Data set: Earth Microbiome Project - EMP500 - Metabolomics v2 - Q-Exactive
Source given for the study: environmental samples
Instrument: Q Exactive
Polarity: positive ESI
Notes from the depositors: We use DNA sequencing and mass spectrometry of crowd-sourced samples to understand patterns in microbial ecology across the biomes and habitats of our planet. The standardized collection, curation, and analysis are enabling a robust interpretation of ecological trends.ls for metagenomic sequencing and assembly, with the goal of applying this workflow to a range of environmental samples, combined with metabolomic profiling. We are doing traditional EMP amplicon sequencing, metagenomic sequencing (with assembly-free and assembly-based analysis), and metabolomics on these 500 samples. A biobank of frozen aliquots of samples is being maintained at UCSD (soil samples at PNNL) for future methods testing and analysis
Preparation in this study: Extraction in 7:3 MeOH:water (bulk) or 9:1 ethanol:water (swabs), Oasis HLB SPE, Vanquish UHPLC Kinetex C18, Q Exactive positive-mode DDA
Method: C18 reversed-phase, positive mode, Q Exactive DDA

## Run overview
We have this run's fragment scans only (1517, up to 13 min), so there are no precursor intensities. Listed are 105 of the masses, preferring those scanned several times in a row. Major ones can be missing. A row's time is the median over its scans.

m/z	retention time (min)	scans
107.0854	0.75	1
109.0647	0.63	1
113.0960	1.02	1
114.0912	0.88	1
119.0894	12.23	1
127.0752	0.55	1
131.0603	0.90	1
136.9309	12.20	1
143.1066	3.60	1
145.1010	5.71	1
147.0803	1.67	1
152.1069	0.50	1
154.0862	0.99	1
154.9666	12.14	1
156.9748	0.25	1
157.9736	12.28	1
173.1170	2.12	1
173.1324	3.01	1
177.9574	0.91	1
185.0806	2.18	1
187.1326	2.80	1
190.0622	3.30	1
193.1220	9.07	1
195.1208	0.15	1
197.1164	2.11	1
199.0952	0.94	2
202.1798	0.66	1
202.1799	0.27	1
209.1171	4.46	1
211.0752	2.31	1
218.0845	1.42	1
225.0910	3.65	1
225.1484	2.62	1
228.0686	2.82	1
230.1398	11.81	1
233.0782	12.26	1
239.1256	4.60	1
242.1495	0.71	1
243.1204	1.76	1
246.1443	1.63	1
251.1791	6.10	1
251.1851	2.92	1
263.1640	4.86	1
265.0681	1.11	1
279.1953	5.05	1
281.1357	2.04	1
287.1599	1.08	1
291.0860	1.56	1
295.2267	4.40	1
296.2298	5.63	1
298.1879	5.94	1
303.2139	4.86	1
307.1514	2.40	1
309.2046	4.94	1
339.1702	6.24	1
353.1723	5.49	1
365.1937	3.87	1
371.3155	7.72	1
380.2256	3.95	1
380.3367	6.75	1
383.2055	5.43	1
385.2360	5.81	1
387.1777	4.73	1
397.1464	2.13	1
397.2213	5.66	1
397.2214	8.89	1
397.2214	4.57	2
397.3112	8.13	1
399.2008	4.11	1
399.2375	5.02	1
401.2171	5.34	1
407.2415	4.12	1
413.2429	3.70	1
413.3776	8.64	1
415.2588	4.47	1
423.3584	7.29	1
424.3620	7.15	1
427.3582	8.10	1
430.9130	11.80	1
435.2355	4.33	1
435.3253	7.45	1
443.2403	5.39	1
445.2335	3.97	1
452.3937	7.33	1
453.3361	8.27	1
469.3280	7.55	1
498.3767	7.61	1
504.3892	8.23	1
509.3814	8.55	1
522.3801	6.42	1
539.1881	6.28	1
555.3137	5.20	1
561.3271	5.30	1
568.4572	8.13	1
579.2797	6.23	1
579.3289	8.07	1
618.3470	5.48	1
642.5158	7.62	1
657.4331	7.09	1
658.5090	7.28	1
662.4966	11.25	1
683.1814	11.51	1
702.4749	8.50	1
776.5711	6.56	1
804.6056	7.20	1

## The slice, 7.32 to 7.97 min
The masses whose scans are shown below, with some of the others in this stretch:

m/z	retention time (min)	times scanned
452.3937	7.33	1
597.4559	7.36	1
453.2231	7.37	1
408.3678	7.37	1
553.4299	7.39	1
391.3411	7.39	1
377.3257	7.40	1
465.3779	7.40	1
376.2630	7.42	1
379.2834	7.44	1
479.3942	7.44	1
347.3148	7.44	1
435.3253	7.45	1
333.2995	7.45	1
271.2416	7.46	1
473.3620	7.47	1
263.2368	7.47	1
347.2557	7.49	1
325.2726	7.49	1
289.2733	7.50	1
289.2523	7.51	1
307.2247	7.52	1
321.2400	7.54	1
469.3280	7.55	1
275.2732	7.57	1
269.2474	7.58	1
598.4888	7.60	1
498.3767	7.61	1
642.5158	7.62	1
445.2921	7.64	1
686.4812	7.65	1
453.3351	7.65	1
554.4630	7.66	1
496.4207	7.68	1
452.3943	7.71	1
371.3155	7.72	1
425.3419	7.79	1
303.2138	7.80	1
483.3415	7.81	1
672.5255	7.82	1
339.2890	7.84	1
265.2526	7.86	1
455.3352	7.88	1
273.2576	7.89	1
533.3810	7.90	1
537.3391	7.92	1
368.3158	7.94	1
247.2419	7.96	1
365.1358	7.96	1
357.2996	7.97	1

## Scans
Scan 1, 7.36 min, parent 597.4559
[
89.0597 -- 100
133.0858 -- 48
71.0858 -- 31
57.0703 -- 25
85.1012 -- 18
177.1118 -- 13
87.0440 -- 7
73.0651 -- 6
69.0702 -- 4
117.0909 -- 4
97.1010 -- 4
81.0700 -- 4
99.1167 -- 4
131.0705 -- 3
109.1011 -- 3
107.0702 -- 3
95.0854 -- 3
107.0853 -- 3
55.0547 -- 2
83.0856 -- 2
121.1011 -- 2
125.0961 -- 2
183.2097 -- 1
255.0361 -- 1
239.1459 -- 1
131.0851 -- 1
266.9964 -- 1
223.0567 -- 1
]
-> The ion is C31H65O10+. Estimated probability 0.99. Likely class: Organooxygen compounds.
Fragment ions: 57.0703 C4H9+; 69.0702 C5H9+; 71.0858 C5H11+; 73.0651 C4H9O+; 85.1012 C6H13+; 87.0440 C4H7O2+; 89.0597 C4H9O2+; 117.0909 C6H13O2+; 133.0858 C6H13O3+; 177.1118 C8H17O4+

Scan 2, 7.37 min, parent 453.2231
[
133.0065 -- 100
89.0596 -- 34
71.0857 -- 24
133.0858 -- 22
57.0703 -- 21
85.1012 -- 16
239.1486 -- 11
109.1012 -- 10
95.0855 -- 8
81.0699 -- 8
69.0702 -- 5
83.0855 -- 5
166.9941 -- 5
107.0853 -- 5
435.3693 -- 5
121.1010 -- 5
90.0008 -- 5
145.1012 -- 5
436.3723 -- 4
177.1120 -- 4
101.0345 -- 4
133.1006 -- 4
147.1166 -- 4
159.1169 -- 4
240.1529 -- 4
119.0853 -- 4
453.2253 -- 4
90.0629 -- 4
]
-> Small ions: 133.0858 C6H13O3+, 109.1012 C8H13+, 95.0855 C7H11+, 89.0596 C4H9O2+, 85.1012 C6H13+, 81.0699 C6H9+, 71.0857 C5H11+, 69.0702 C5H9+. No confident formula. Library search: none.

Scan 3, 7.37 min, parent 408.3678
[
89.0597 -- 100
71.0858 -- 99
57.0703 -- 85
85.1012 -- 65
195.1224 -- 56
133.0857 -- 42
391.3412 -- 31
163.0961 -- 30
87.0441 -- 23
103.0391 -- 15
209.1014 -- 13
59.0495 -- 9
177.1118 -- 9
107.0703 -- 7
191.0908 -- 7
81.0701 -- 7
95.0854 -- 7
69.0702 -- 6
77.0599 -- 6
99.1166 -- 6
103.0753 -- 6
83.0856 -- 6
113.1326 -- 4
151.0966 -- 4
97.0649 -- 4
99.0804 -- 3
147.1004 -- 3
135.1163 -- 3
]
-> Tentatively 2-[2-[2-(2-tetradecoxyethoxy)ethoxy]ethoxy]ethanol, CCCCCCCCCCCCCCOCCOCCOCCOCCO or a related isomer (C22H46O5, [M+NH4]+). Estimated probability 0.52. Likely class: Organooxygen compounds.
Chance of each structure for C22H46O5 [M+NH4]+: 2-[2-[2-(2-tetradecoxyethoxy)ethoxy]ethoxy]ethanol, CCCCCCCCCCCCCCOCCOCCOCCOCCO: 20%; other: 80%
Fragment ions: 57.0703 C4H9+; 59.0495 C3H7O+; 69.0702 C5H9+; 71.0858 C5H11+; 77.0599 C3H9O2+; 81.0701 C6H9+; 83.0856 C6H11+; 85.1012 C6H13+; 87.0441 C4H7O2+; 95.0854 C7H11+; 97.0649 C6H9O+; 99.1166 C7H15+; 103.0391 C4H7O3+; 103.0753 C5H11O2+; 107.0703 C4H11O3+; 113.1326 C8H17+; 151.0966 C6H15O4+; 163.0961 C7H15O4+; 195.1224 C8H19O5+; 391.3412 C22H47O5+ (NH3 lost)

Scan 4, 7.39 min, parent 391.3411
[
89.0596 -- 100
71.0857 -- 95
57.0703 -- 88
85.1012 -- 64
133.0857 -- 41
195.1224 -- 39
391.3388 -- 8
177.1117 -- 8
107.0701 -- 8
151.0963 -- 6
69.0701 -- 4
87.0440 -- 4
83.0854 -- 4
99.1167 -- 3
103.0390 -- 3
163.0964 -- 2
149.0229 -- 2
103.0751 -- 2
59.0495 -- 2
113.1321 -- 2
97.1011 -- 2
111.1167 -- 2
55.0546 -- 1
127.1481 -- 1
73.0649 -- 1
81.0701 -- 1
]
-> Elutes with scan 3, and the two masses fit one molecule, C22H46O5, as [M+NH4]+ there and [M+H]+ here. So this ion is probably C22H47O5+.
Fragment ions: 57.0703 C4H9+; 69.0701 C5H9+; 71.0857 C5H11+; 85.1012 C6H13+; 87.0440 C4H7O2+; 107.0701 C4H11O3+; 151.0963 C6H15O4+; 195.1224 C8H19O5+; 391.3388 C22H47O5+ (precursor)

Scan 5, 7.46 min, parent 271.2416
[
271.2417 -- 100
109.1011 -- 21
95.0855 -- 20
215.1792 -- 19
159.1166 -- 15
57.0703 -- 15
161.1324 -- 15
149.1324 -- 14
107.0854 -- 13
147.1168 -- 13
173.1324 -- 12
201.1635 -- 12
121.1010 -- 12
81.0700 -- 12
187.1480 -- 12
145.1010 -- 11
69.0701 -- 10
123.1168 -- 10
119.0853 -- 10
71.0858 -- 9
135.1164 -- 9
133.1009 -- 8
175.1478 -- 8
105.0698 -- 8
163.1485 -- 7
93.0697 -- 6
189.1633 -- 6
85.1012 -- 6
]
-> The ion is C20H31+. Estimated probability 1.00.
Fragment ions: 57.0703 C4H9+; 69.0701 C5H9+; 71.0858 C5H11+; 81.0700 C6H9+; 85.1012 C6H13+; 93.0697 C7H9+; 95.0855 C7H11+; 105.0698 C8H9+; 107.0854 C8H11+; 109.1011 C8H13+; 119.0853 C9H11+; 121.1010 C9H13+; 123.1168 C9H15+; 133.1009 C10H13+; 135.1164 C10H15+; 145.1010 C11H13+; 147.1168 C11H15+; 149.1324 C11H17+; 159.1166 C12H15+; 161.1324 C12H17+; 163.1485 C12H19+; 173.1324 C13H17+ (C7H14 lost); 175.1478 C13H19+ (C7H12 lost); 187.1480 C14H19+ (C6H12 lost); 189.1633 C14H21+ (C6H10 lost); 201.1635 C15H21+ (C5H10 lost); 215.1792 C16H23+ (C4H8 lost); 271.2417 C20H31+ (precursor)

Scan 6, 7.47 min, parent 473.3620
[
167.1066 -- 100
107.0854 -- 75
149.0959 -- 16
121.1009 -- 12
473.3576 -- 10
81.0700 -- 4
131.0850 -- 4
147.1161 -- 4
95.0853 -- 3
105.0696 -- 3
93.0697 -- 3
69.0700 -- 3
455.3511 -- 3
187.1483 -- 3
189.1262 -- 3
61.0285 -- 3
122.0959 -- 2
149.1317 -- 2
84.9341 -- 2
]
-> The ion is C30H49O4+. Estimated probability 1.00.
Fragment ions: 81.0700 C6H9+; 107.0854 C8H11+; 121.1009 C9H13+; 149.0959 C10H13O+; 167.1066 C10H15O2+; 473.3576 C30H49O4+ (precursor)

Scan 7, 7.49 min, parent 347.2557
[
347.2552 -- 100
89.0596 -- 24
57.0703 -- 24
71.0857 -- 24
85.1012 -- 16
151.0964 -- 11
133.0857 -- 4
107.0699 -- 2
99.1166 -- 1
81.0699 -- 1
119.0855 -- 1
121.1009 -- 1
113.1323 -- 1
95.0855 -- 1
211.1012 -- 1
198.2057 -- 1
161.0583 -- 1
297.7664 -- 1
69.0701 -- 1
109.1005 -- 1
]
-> The ion is C20H36NaO3+. Another ion of the same compound would help confirm this. Estimated probability 0.98.
Fragment ions: 57.0703 C4H9+; 71.0857 C5H11+; 81.0699 C6H9+; 85.1012 C6H13+; 99.1166 C7H15+; 107.0699 C4H11O3+; 119.0855 C9H11+; 347.2552 C20H36NaO3+ (precursor)

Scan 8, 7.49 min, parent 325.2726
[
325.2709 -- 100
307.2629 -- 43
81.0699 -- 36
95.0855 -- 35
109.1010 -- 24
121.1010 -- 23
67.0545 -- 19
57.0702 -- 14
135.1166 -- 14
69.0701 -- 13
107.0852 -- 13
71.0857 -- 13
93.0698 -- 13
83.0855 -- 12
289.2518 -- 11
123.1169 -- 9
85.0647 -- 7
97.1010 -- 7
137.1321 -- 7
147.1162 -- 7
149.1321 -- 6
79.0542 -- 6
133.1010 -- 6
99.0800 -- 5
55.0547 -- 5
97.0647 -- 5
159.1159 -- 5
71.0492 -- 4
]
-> Level 3: related to the [M+H-H2O]+ ion of 8-hydroxy-8-(3-octyloxiran-2-yl)octanoic acid, CCCCCCCCC1OC1C(O)CCCCCCC(=O)O, with +C2H4 (+28.0313 Da). That gives C20H37O3+. Likely change: C2H4 more (chain two carbons longer, or two methyls). The link is tentative.
Fragment ions: 55.0547 C4H7+; 57.0702 C4H9+; 67.0545 C5H7+; 69.0701 C5H9+; 71.0857 C5H11+; 79.0542 C6H7+; 81.0699 C6H9+; 83.0855 C6H11+; 85.0647 C5H9O+; 93.0698 C7H9+; 95.0855 C7H11+; 97.0647 C6H9O+; 97.1010 C7H13+; 107.0852 C8H11+; 109.1010 C8H13+; 121.1010 C9H13+; 123.1169 C9H15+; 133.1010 C10H13+; 135.1166 C10H15+; 137.1321 C10H17+; 147.1162 C11H15+; 149.1321 C11H17+; 159.1159 C12H15+; 289.2518 C20H33O+ (2 H2O lost); 307.2629 C20H35O2+ (H2O lost); 325.2709 C20H37O3+ (precursor)

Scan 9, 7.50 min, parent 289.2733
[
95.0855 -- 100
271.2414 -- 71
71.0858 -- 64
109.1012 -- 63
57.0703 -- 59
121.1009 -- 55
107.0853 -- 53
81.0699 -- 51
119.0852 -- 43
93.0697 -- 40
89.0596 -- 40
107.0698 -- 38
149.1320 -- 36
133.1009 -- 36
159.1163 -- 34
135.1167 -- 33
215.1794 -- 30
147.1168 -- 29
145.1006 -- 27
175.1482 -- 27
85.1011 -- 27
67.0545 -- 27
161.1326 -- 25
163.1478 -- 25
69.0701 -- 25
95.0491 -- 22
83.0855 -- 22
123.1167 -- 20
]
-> C17H37O3+; most likely C17H36O3 as [M+H]+. No structure assigned. A better scan would help confirm this. Estimated probability 0.93.
Chance of each structure for C17H36O3 [M+H]+: 2-(2-tridecoxyethoxy)ethanol, CCCCCCCCCCCCCOCCOCCO: 29%; 2-[2-(11-methyldodecoxy)ethoxy]ethanol, CC(C)CCCCCCCCCCOCCOCCO: 4%; other: 67%
Fragment ions: 57.0703 C4H9+; 67.0545 C5H7+; 69.0701 C5H9+; 71.0858 C5H11+; 81.0699 C6H9+; 83.0855 C6H11+; 85.1011 C6H13+; 93.0697 C7H9+; 95.0855 C7H11+; 107.0698 C4H11O3+; 107.0853 C8H11+; 109.1012 C8H13+; 121.1009 C9H13+; 123.1167 C9H15+; 135.1167 C10H15+; 149.1320 C11H17+

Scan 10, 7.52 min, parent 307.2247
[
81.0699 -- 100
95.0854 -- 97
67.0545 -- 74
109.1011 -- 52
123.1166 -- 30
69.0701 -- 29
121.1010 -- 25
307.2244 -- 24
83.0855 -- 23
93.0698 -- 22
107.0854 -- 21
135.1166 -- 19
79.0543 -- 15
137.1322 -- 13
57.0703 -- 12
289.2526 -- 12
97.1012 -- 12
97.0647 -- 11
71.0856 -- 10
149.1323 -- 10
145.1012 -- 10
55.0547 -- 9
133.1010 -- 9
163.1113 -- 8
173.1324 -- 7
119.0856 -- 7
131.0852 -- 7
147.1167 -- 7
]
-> The ion is C17H32NaO3+. Another ion of the same compound would help confirm this. Estimated probability 0.94.
Fragment ions: 55.0547 C4H7+; 57.0703 C4H9+; 67.0545 C5H7+; 69.0701 C5H9+; 71.0856 C5H11+; 79.0543 C6H7+; 81.0699 C6H9+; 83.0855 C6H11+; 93.0698 C7H9+; 95.0854 C7H11+; 97.0647 C6H9O+; 97.1012 C7H13+; 107.0854 C8H11+; 109.1011 C8H13+; 119.0856 C9H11+; 121.1010 C9H13+; 123.1166 C9H15+; 131.0852 C10H11+; 133.1010 C10H13+; 135.1166 C10H15+; 137.1322 C10H17+; 145.1012 C11H13+; 147.1167 C11H15+; 149.1323 C11H17+; 163.1113 C11H15O+; 307.2244 C17H32NaO3+ (precursor)

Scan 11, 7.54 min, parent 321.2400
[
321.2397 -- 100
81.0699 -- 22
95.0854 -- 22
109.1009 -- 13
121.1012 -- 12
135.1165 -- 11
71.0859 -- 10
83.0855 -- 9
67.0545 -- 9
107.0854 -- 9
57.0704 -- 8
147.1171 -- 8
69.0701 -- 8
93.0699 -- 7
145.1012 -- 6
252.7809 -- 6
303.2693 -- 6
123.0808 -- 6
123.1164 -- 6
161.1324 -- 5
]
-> Tentative composition C18H34NaO3+. Estimated probability 0.55.
Fragment ions: 57.0704 C4H9+; 67.0545 C5H7+; 69.0701 C5H9+; 71.0859 C5H11+; 81.0699 C6H9+; 83.0855 C6H11+; 93.0699 C7H9+; 95.0854 C7H11+; 107.0854 C8H11+; 109.1009 C8H13+; 121.1012 C9H13+; 123.0808 C8H11O+; 123.1164 C9H15+; 135.1165 C10H15+; 145.1012 C11H13+; 147.1171 C11H15+; 161.1324 C12H17+; 321.2397 C18H34NaO3+ (precursor)

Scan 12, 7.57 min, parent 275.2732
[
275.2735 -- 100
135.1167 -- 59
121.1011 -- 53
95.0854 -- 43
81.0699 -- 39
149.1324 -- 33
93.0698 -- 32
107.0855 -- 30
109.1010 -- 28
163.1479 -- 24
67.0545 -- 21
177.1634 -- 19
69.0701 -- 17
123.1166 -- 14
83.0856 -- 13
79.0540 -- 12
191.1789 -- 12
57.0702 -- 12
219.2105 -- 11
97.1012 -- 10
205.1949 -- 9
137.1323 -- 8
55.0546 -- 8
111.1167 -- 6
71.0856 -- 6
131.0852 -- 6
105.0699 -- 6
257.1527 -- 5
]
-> The ion is C20H35+. Estimated probability 1.00.
Fragment ions: 55.0546 C4H7+; 57.0702 C4H9+; 67.0545 C5H7+; 69.0701 C5H9+; 71.0856 C5H11+; 79.0540 C6H7+; 81.0699 C6H9+; 83.0856 C6H11+; 93.0698 C7H9+; 95.0854 C7H11+; 97.1012 C7H13+; 105.0699 C8H9+; 107.0855 C8H11+; 109.1010 C8H13+; 111.1167 C8H15+; 121.1011 C9H13+; 123.1166 C9H15+; 135.1167 C10H15+; 137.1323 C10H17+; 149.1324 C11H17+; 163.1479 C12H19+; 177.1634 C13H21+ (C7H14 lost); 191.1789 C14H23+ (C6H12 lost); 205.1949 C15H25+ (C5H10 lost); 219.2105 C16H27+ (C4H8 lost); 275.2735 C20H35+ (precursor)

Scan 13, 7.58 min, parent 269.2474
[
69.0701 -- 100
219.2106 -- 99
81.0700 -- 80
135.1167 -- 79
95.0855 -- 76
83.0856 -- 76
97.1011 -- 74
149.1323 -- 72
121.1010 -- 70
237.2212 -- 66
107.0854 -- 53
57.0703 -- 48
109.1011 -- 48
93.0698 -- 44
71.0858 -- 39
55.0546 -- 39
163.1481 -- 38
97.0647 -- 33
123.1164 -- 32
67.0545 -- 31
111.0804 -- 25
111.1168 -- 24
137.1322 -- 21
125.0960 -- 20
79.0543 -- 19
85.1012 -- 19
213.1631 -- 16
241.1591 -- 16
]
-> The ion is C17H33O2+. Estimated probability 1.00. Likely class: Fatty Acyls.
Chance of each structure for C17H34O3 [M+H-H2O]+: methyl 7-hydroxyhexadecanoate, CCCCCCCCCC(O)CCCCCC(=O)OC: 7%; methyl 10-hydroxyhexadecanoate, CCCCCCC(O)CCCCCCCCC(=O)OC: 7%; methyl 8-hydroxyhexadecanoate, CCCCCCCCC(O)CCCCCCC(=O)OC: 6%; methyl 6-hydroxyhexadecanoate, CCCCCCCCCCC(O)CCCCC(=O)OC: 5%; methyl 9-hydroxyhexadecanoate, CCCCCCCC(O)CCCCCCCC(=O)OC: 3%; other: 72%
Fragment ions: 55.0546 C4H7+; 57.0703 C4H9+; 67.0545 C5H7+; 69.0701 C5H9+; 71.0858 C5H11+; 79.0543 C6H7+; 81.0700 C6H9+; 83.0856 C6H11+; 85.1012 C6H13+; 93.0698 C7H9+; 95.0855 C7H11+; 97.0647 C6H9O+; 97.1011 C7H13+; 107.0854 C8H11+; 109.1011 C8H13+; 111.0804 C7H11O+; 111.1168 C8H15+; 121.1010 C9H13+; 123.1164 C9H15+; 125.0960 C8H13O+; 135.1167 C10H15+; 137.1322 C10H17+; 219.2106 C16H27+; 237.2212 C16H29O+ (CH4O lost)

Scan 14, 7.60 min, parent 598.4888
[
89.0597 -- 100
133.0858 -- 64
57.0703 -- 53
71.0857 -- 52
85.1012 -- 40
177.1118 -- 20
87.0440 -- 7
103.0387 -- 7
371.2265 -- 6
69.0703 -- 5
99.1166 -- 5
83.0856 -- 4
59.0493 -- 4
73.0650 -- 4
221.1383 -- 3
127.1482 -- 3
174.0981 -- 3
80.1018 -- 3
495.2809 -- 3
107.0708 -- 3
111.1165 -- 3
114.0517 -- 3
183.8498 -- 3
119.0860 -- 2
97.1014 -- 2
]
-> C31H68NO9+; most likely C31H64O9 as [M+NH4]+. No structure assigned. Estimated probability 0.99. Likely class: Organooxygen compounds.
Fragment ions: 57.0703 C4H9+; 69.0703 C5H9+; 71.0857 C5H11+; 83.0856 C6H11+; 85.1012 C6H13+; 87.0440 C4H7O2+; 99.1166 C7H15+; 103.0387 C4H7O3+; 371.2265 C16H35O9+

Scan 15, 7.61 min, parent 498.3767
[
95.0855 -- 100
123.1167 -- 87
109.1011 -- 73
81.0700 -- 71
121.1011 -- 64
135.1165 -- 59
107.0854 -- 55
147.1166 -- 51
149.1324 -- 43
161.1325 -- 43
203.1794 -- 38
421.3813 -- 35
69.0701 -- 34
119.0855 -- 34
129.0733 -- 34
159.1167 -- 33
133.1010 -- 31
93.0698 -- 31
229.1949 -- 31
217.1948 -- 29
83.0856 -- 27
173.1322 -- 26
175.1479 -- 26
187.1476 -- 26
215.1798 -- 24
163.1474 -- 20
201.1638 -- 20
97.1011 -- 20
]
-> Precursor ion composition C32H52NOS+; no structure assigned.
Fragment ions: 69.0701 C5H9+; 81.0700 C6H9+; 83.0856 C6H11+; 93.0698 C7H9+; 95.0855 C7H11+; 97.1011 C7H13+; 107.0854 C8H11+; 109.1011 C8H13+; 119.0855 C9H11+; 121.1011 C9H13+; 123.1167 C9H15+; 129.0733 C7H13S+; 133.1010 C10H13+; 135.1165 C10H15+; 147.1166 C11H15+; 149.1324 C11H17+; 159.1167 C12H15+; 161.1325 C12H17+; 163.1474 C12H19+; 173.1322 C13H17+; 175.1479 C13H19+; 187.1476 C14H19+; 201.1638 C15H21+; 203.1794 C15H23+; 215.1798 C16H23+; 217.1948 C16H25+; 229.1949 C17H25+; 421.3813 C31H49+ (CH3NOS lost)

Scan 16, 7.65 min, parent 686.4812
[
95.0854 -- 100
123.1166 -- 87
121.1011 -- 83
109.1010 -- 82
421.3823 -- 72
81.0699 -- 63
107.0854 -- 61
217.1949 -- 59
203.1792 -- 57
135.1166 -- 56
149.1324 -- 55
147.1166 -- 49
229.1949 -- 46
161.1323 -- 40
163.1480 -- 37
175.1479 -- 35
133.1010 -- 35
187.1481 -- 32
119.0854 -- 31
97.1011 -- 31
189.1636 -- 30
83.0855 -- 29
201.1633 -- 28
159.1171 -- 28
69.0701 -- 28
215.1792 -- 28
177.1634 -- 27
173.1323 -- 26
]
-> Small ions: 173.1323 C13H17+, 163.1480 C12H19+, 161.1323 C12H17+, 149.1324 C11H17+, 147.1166 C11H15+, 135.1166 C10H15+, 133.1010 C10H13+, 123.1166 C9H15+, 121.1011 C9H13+, 119.0854 C9H11+, 109.1010 C8H13+, 107.0854 C8H11+, 97.1011 C7H13+, 95.0854 C7H11+, 83.0855 C6H11+, 81.0699 C6H9+, 69.0701 C5H9+. No confident formula. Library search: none.

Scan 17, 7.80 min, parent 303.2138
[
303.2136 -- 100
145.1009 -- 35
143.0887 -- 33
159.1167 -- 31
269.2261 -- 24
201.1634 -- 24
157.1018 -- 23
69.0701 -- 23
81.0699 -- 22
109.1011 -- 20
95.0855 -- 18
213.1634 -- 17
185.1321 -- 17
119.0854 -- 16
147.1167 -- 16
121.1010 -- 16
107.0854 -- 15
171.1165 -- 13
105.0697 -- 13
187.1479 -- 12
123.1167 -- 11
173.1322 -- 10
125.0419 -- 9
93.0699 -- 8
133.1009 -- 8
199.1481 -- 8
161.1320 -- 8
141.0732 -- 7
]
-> Neutral losses: H2S to 269.2261. Formula candidates: C20H31S+ 0.84. Under C20H31S+: assigned ions: 269.2261 C20H29+, 213.1634 C16H21+, 201.1634 C15H21+, 199.1481 C15H19+, 187.1479 C14H19+, 185.1321 C14H17+, 173.1322 C13H17+, 171.1165 C13H15+, 161.1320 C12H17+, 159.1167 C12H15+, 157.1018 C12H13+, 147.1167 C11H15+, 145.1009 C11H13+, 143.0887 C8H15S+, 141.0732 C8H13S+, 133.1009 C10H13+, 125.0419 C7H9S+, 123.1167 C9H15+, 121.1010 C9H13+, 119.0854 C9H11+, 109.1011 C8H13+, 107.0854 C8H11+, 105.0697 C8H9+, 95.0855 C7H11+, 93.0699 C7H9+, 81.0699 C6H9+, 69.0701 C5H9+. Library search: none.

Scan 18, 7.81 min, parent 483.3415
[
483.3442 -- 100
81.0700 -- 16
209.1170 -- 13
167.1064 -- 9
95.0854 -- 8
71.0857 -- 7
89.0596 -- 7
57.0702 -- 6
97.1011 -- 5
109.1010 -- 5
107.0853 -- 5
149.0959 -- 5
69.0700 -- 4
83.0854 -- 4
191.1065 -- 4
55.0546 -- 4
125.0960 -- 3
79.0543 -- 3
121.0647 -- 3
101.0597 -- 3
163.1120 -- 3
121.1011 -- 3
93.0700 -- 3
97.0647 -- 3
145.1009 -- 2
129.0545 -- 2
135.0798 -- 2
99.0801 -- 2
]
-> Tentative composition C26H47N2O6+. The call may need more than this one scan. Estimated probability 0.57.
Chance of each structure for C26H43NO6 [M+NH4]+: glycohyocholic acid, CC(CCC(=O)NCC(=O)O)C1CCC2C3C(O)C(O)C4CC(O)CCC4(C)C3CCC12C: 8%; CC(CCC(=O)NCC(=O)O)C1CCC2C3(O)CCC4CC(O)CCC4(C)C3CC(O)C12C: 4%; glycocholic acid, CC(CCC(=O)NCC(=O)O)C1CCC2C3C(O)CC4CC(O)CCC4(C)C3CC(O)C12C: 3%; other: 85%
Fragment ions: 55.0546 C4H7+; 57.0702 C4H9+; 69.0700 C5H9+; 71.0857 C5H11+; 79.0543 C6H7+; 81.0700 C6H9+; 83.0854 C6H11+; 93.0700 C7H9+; 95.0854 C7H11+; 97.0647 C6H9O+; 97.1011 C7H13+; 99.0801 C6H11O+; 101.0597 C5H9O2+; 107.0853 C8H11+; 109.1010 C8H13+; 121.0647 C8H9O+; 121.1011 C9H13+; 125.0960 C8H13O+; 129.0545 C6H9O3+; 135.0798 C9H11O+; 145.1009 C11H13+; 149.0959 C10H13O+; 163.1120 C11H15O+; 167.1064 C10H15O2+; 191.1065 C12H15O2+; 209.1170 C12H17O3+; 483.3442 C26H47N2O6+ (precursor)

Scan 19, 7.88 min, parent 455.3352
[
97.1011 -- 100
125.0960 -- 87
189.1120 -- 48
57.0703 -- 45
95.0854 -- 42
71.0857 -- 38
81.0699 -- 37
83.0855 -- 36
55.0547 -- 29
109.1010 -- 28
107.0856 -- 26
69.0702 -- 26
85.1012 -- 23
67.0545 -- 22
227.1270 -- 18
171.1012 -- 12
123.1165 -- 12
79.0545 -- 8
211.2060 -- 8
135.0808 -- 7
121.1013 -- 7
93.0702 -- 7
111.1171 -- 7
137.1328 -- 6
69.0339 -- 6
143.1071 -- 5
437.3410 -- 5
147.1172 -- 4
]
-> Small ions: 171.1012 C9H15O3+, 137.1328 C10H17+, 125.0960 C8H13O+, 123.1165 C9H15+, 121.1013 C9H13+, 111.1171 C8H15+, 109.1010 C8H13+, 107.0856 C8H11+, 97.1011 C7H13+, 95.0854 C7H11+, 93.0702 C7H9+, 85.1012 C6H13+, 83.0855 C6H11+, 81.0699 C6H9+, 79.0545 C6H7+, 71.0857 C5H11+, 69.0702 C5H9+, 67.0545 C5H7+. Formula candidates: C26H47O6+ 0.33. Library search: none. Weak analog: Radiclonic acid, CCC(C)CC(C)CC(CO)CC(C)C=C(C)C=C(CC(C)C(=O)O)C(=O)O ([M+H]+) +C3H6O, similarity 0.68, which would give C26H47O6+.

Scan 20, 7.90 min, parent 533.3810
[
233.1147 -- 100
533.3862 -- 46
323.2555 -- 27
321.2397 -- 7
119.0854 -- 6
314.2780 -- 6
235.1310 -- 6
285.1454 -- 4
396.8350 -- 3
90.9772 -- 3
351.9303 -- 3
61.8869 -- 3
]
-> Tentative composition C30H54NaO6+. Estimated probability 0.53.
Fragment ions: 119.0854 C9H11+; 233.1147 C12H18NaO3+; 235.1310 C12H20NaO3+; 321.2397 C18H34NaO3+; 323.2555 C18H36NaO3+; 533.3862 C30H54NaO6+ (precursor)

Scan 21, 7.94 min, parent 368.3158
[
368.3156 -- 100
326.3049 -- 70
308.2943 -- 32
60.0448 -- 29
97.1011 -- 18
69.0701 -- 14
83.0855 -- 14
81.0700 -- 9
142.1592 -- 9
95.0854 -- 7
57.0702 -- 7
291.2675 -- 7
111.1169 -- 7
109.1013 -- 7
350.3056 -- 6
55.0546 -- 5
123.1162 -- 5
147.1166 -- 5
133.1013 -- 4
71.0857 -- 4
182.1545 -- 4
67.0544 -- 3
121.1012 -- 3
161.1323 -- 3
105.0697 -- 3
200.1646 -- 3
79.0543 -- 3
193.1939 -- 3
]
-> Tentative composition C22H42NO3+. Estimated probability 0.81.
Fragment ions: 55.0546 C4H7+; 57.0702 C4H9+; 60.0448 C2H6NO+; 67.0544 C5H7+; 69.0701 C5H9+; 71.0857 C5H11+; 81.0700 C6H9+; 83.0855 C6H11+; 95.0854 C7H11+; 97.1011 C7H13+; 105.0697 C8H9+; 109.1013 C8H13+; 111.1169 C8H15+; 121.1012 C9H13+; 123.1162 C9H15+; 133.1013 C10H13+; 142.1592 C9H20N+; 147.1166 C11H15+; 161.1323 C12H17+; 182.1545 C11H20NO+; 291.2675 C20H35O+ (C2H7NO2 lost); 308.2943 C20H38NO+ (C2H4O2 lost); 326.3049 C20H40NO2+ (C2H2O lost); 350.3056 C22H40NO2+ (H2O lost); 368.3156 C22H42NO3+ (precursor)

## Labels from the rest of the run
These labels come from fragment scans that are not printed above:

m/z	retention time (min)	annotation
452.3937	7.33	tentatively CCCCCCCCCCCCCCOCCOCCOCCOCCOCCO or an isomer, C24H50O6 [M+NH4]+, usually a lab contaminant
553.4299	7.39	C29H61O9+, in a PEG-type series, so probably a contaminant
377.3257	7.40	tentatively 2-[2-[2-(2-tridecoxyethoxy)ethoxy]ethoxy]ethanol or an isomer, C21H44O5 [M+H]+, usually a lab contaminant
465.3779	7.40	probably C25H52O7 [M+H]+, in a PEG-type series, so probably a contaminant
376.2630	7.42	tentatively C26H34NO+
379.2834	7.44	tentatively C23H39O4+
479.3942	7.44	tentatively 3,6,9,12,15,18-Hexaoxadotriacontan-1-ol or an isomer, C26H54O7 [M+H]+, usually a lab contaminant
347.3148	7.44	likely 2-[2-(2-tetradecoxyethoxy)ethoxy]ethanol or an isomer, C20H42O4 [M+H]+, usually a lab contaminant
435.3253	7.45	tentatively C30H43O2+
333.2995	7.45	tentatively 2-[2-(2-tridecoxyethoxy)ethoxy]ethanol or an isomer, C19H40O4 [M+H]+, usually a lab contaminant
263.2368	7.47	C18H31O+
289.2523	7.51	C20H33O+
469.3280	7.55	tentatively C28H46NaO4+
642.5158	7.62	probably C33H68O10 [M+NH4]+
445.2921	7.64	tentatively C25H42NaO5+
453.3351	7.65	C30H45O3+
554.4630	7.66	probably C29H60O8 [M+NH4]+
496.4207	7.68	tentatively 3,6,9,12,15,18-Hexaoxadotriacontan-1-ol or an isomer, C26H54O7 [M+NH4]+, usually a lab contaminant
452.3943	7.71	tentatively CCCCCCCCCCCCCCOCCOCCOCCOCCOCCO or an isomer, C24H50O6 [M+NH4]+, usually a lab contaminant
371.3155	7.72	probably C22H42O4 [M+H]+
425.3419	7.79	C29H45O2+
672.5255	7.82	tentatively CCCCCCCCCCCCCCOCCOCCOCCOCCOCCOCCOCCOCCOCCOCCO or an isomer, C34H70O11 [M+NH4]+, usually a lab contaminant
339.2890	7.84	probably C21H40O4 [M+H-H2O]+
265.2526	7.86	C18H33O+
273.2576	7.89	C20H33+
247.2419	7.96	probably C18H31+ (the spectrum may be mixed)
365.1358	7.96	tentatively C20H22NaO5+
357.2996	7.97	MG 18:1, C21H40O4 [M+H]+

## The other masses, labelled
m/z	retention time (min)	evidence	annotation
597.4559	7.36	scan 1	C31H65O10+, in a PEG-type series, so probably a contaminant
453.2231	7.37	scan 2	unknown
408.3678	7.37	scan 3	tentatively 2-[2-[2-(2-tetradecoxyethoxy)ethoxy]ethoxy]ethanol or an isomer, C22H46O5 [M+NH4]+, usually a lab contaminant
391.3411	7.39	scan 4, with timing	probably [M+H]+ of the molecule that gives 408.3678 (C22H46O5), usually a lab contaminant
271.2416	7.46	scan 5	C20H31+
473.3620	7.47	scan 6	C30H49O4+
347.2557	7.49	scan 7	probably C20H36NaO3+
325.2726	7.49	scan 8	C20H37O3+
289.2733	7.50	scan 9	probably C17H36O3 [M+H]+, in a PEG-type series, so probably a contaminant
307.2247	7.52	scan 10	probably C17H32NaO3+
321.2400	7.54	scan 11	tentatively C18H34NaO3+
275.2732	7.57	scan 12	C20H35+
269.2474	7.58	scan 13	C17H33O2+
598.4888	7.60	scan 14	probably C31H64O9 [M+NH4]+
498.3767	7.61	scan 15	C32H52NOS+
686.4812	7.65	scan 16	unknown
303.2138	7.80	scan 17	unknown
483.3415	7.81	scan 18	tentatively C26H47N2O6+
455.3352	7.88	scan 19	unknown
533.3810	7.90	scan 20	tentatively C30H54NaO6+
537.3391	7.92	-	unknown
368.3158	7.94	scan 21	tentatively C22H42NO3+

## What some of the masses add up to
- At 7.37 min, 2 masses probably come from one molecule, tentatively 2-[2-[2-(2-tetradecoxyethoxy)ethoxy]ethoxy]ethanol or an isomer (C22H46O5), usually a lab contaminant: 408.3678 [M+NH4]+ and 391.3411 [M+H]+.